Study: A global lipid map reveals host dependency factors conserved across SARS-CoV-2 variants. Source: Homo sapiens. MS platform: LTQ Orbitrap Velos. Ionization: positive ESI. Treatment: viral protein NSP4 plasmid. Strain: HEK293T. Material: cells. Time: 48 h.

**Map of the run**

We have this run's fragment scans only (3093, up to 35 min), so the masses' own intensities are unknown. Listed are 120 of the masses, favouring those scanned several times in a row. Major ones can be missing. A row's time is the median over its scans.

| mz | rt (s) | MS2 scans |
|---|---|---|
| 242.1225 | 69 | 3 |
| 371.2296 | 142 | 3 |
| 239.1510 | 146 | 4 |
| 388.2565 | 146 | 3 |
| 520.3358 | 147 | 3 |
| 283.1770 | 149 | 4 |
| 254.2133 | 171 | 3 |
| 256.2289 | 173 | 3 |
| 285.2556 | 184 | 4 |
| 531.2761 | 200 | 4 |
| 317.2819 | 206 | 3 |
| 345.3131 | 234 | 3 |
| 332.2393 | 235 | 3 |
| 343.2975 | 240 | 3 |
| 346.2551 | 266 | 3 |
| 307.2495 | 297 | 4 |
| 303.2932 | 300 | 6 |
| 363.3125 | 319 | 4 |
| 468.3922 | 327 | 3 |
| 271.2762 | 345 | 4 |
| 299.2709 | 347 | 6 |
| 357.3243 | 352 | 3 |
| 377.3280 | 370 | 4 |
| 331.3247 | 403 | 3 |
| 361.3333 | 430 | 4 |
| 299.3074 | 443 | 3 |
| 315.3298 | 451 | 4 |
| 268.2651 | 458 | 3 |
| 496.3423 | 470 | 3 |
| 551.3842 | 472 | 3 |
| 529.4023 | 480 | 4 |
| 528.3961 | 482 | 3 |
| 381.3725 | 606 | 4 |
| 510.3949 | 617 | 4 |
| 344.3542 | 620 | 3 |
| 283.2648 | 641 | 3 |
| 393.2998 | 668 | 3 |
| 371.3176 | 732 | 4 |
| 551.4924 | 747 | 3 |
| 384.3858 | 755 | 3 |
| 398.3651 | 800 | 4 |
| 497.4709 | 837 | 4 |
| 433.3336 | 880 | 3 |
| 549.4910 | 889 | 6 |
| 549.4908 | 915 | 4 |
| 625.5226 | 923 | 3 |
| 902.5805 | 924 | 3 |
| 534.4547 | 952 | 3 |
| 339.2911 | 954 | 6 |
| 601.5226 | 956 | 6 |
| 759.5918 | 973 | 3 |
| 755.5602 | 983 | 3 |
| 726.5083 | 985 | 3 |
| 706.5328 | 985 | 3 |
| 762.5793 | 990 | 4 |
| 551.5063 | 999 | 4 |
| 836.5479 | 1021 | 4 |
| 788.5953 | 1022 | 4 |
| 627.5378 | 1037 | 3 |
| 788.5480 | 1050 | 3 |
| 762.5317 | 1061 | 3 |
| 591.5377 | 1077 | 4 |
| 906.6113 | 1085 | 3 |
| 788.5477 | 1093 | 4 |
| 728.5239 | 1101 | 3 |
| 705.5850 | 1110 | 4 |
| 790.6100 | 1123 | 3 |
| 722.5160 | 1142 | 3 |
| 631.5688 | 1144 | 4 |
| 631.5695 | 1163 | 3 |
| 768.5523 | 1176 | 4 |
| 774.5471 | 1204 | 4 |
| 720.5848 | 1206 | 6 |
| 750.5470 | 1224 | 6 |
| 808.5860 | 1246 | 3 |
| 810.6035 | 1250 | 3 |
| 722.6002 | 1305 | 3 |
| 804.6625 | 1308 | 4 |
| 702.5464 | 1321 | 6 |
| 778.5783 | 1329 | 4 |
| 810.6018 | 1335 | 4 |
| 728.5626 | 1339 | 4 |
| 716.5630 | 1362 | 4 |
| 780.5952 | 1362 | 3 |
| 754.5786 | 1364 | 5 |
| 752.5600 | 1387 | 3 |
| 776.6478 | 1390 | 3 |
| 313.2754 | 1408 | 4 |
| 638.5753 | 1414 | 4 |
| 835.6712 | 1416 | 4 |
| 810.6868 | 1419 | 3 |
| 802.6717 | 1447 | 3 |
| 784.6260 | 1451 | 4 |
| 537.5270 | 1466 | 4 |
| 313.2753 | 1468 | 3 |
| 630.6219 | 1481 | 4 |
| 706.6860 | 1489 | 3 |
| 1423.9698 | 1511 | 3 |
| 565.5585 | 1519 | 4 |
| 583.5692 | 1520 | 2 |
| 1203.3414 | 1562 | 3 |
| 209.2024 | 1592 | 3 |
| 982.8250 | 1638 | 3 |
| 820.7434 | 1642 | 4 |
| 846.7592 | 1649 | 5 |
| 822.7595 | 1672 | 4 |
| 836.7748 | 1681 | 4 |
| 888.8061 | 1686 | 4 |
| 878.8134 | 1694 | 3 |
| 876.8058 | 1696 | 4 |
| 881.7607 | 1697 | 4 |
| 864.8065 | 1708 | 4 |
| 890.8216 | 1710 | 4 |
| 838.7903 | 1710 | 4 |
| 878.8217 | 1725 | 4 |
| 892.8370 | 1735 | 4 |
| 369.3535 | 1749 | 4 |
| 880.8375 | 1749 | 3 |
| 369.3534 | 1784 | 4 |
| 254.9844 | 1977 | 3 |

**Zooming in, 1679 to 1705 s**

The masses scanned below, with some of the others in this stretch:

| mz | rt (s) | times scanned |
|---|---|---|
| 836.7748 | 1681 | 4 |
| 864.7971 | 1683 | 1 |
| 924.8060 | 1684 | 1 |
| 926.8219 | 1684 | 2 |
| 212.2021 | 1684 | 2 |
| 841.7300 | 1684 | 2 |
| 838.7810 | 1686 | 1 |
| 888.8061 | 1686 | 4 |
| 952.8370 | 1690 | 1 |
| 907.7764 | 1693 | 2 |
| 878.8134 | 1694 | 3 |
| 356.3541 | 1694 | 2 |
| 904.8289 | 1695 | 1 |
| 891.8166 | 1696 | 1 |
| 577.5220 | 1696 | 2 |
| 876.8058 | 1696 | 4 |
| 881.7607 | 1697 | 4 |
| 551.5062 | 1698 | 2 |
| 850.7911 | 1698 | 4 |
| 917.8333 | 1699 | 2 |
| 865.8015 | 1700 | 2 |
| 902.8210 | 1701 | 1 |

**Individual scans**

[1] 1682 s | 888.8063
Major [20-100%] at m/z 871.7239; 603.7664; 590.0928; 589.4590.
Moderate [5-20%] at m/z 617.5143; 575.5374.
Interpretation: Best ion formula, uncertain: C56H106NO6+. Some main peaks are unassigned, so the spectrum may be mixed.

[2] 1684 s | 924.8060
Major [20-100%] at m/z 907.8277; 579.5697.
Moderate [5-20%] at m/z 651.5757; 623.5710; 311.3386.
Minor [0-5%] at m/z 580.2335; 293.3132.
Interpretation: Best ion formula, uncertain: C59H106NO6+.

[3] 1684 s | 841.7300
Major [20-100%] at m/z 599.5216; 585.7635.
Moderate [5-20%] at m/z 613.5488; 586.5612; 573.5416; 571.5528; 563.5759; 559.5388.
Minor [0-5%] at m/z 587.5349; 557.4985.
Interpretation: The ion is C52H98NaO6+. This scan alone may not settle the call. Some main peaks are unassigned, so the spectrum may be mixed.

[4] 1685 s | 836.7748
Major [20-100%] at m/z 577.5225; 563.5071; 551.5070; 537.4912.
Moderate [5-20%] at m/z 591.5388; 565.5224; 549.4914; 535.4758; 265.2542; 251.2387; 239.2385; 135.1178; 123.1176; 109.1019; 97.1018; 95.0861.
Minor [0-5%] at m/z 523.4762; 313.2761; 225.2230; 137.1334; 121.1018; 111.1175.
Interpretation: [M+NH4]+ of TG 49:1, C52H98O6 (rule-based lipid annotation).
Annotated peaks: 591.5388 = C38H71O4+ | 577.5225 = C37H69O4+ | 565.5224 = C36H69O4+ | 563.5071 = C36H67O4+ | 551.5070 = C35H67O4+ | 549.4914 = C35H65O4+ | 537.4912 = C34H65O4+ | 535.4758 = C34H63O4+ | 265.2542 = C18H33O+ | 251.2387 = C17H31O+ | 239.2385 = C16H31O+ | 225.2230 = C15H29O+ | 137.1334 = C10H17+ | 135.1178 = C10H15+ | 123.1176 = C9H15+ | 111.1175 = C8H15+ | 109.1019 = C8H13+ | 97.1018 = C7H13+ | 95.0861 = C7H11+

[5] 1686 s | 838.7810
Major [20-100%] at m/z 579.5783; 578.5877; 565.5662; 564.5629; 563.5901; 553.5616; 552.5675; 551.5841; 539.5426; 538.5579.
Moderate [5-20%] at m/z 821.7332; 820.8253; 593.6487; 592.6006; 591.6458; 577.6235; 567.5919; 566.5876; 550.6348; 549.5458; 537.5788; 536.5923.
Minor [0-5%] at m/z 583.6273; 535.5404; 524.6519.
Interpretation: Best ion formula, uncertain: C52H102NO6+. What was isolated is the M+2 isotope of that ion.

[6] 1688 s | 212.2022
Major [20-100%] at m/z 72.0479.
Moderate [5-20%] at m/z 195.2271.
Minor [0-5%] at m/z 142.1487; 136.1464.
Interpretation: Best ion formula, uncertain: C13H26NO+. Some main peaks are unassigned, so the spectrum may be mixed.

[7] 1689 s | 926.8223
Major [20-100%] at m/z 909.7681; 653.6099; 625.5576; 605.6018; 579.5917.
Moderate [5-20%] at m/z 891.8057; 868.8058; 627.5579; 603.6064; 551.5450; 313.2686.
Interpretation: The ion is C59H108NO6+.

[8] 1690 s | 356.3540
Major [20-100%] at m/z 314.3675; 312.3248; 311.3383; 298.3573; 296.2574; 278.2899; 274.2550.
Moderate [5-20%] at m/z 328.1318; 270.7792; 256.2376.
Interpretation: Best ion formula, uncertain: C22H46NO2+.

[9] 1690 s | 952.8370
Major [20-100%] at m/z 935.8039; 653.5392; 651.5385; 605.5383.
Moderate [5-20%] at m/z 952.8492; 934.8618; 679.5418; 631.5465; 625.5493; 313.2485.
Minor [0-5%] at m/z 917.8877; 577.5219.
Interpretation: The ion is C61H110NO6+.

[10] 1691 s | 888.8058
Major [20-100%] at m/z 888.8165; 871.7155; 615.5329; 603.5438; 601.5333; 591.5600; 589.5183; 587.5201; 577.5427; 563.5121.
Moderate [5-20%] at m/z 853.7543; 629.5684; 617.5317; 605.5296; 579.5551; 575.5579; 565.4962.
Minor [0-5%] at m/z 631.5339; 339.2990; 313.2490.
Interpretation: The ion is C56H106NO6+.

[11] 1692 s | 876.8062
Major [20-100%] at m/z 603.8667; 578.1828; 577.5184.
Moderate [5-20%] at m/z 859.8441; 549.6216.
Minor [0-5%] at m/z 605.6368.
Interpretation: Best ion formula, uncertain: C55H106NO6+. Some main peaks are unassigned, so the spectrum may be mixed.

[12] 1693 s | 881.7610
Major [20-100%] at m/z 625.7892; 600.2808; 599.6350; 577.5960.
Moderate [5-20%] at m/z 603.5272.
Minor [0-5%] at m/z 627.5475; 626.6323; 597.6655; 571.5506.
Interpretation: The ion is C55H102NaO6+. This scan alone may not settle the call.

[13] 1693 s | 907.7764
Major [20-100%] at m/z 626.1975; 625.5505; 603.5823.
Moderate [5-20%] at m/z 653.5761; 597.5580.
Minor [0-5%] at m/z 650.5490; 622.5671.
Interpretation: The ion is C57H104NaO6+. This scan alone may not settle the call.

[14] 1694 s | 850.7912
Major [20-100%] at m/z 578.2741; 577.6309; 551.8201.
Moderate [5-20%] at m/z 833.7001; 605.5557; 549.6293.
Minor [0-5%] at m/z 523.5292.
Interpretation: Best ion formula, uncertain: C53H104NO6+. Some main peaks are unassigned, so the spectrum may be mixed.

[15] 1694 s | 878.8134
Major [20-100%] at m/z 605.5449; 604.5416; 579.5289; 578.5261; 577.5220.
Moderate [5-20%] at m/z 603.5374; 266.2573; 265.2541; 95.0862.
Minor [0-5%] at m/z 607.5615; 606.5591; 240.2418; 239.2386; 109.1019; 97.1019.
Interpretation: Best ion formula, uncertain: C55H106NO6+. What was isolated is the M+2 isotope of that ion.

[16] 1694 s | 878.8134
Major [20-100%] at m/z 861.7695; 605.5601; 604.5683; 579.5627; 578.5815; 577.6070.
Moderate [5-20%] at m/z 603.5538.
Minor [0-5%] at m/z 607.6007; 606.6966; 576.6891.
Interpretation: Best ion formula, uncertain: C55H106NO6+. What was isolated is the M+2 isotope of that ion.

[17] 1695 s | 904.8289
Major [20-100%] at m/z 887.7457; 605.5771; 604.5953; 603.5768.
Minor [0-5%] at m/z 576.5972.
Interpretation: Best ion formula, uncertain: C57H108NO6+. What was isolated is the M+2 isotope of that ion.

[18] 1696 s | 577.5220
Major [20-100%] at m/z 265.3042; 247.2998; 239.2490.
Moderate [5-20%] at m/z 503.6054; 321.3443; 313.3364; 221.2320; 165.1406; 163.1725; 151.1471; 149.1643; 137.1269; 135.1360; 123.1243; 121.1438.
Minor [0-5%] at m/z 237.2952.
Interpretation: Best ion formula, uncertain: C37H69O4+. This scan alone may not settle the call. Some main peaks are unassigned, so the spectrum may be mixed.

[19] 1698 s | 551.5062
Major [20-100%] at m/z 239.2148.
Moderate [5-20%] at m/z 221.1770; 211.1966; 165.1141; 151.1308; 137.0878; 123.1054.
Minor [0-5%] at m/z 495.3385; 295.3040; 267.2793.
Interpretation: The ion is C35H67O4+. This scan alone may not settle the call. Some main peaks are unassigned, so the spectrum may be mixed.

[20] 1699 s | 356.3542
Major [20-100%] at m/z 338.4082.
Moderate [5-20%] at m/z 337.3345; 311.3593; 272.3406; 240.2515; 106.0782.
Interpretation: The ion is C22H46NO2+. Some main peaks are unassigned, so the spectrum may be mixed.

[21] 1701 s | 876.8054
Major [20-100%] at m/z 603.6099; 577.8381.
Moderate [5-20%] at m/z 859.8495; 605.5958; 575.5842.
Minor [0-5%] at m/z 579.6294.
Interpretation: Best ion formula, uncertain: C55H106NO6+. Some main peaks are unassigned, so the spectrum may be mixed.

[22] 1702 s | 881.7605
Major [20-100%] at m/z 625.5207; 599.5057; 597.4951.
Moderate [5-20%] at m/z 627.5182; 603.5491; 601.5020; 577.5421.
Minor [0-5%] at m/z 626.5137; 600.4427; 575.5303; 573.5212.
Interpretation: Likely formula C55H102O6 ([M+Na]+, ion C55H102NaO6+). Class: Glycerolipids.
Annotated peaks: 625.5207 = C39H70NaO4+

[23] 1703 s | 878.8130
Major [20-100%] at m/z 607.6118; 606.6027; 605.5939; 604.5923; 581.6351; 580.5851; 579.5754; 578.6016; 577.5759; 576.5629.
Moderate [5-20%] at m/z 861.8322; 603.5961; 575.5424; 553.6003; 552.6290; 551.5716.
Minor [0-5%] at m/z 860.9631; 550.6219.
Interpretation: The ion is C55H106NO6+. What was isolated is the M+2 isotope of that ion.

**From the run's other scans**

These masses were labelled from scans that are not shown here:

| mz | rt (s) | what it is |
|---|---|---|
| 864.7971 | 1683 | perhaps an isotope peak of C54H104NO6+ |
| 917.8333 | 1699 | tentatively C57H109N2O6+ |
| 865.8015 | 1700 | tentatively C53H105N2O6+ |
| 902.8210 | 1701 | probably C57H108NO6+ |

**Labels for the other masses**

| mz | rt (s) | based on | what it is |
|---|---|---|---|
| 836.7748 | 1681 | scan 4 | TG 49:1, C52H98O6 [M+NH4]+ |
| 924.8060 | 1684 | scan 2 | tentatively C59H106NO6+ |
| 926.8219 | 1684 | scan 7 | probably C59H108NO6+ |
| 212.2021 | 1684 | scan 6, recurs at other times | tentatively C13H26NO+ (the spectrum may be mixed) (perhaps background, or a peak's tail) |
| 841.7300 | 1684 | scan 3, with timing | probably [M+Na]+ of the molecule that gives 836.7748 (TG 49:1) |
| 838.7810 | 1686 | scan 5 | perhaps an isotope peak of C52H102NO6+ |
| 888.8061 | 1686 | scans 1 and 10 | tentatively C56H106NO6+ (the spectrum may be mixed) |
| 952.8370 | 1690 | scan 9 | probably C61H110NO6+ |
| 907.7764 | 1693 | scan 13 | probably C57H104NaO6+ |
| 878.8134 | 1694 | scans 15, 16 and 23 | perhaps an isotope peak of C55H106NO6+ |
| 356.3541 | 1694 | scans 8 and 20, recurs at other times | tentatively C22H46NO2+ (perhaps background, or a peak's tail) |
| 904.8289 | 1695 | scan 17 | perhaps an isotope peak of C57H108NO6+ |
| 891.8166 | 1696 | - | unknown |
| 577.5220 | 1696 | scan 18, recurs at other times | tentatively C37H69O4+ (the spectrum may be mixed) (perhaps background, or a peak's tail) |
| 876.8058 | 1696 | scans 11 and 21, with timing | probably [M+NH4]+ of the molecule that gives 881.7607 (C55H102O6) |
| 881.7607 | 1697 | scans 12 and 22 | probably C55H102O6 [M+Na]+ |
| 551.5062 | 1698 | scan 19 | probably C35H67O4+ (the spectrum may be mixed) |
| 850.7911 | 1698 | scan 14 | tentatively C53H104NO6+ (the spectrum may be mixed) |

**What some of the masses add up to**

- At 1681 s, 2 masses probably come from one molecule, TG 49:1 (C52H98O6): 836.7748 [M+NH4]+ and 841.7300 [M+Na]+.
- At 1697 s, 2 masses probably come from one molecule, C55H102O6: 881.7607 [M+Na]+ and 876.8058 [M+NH4]+.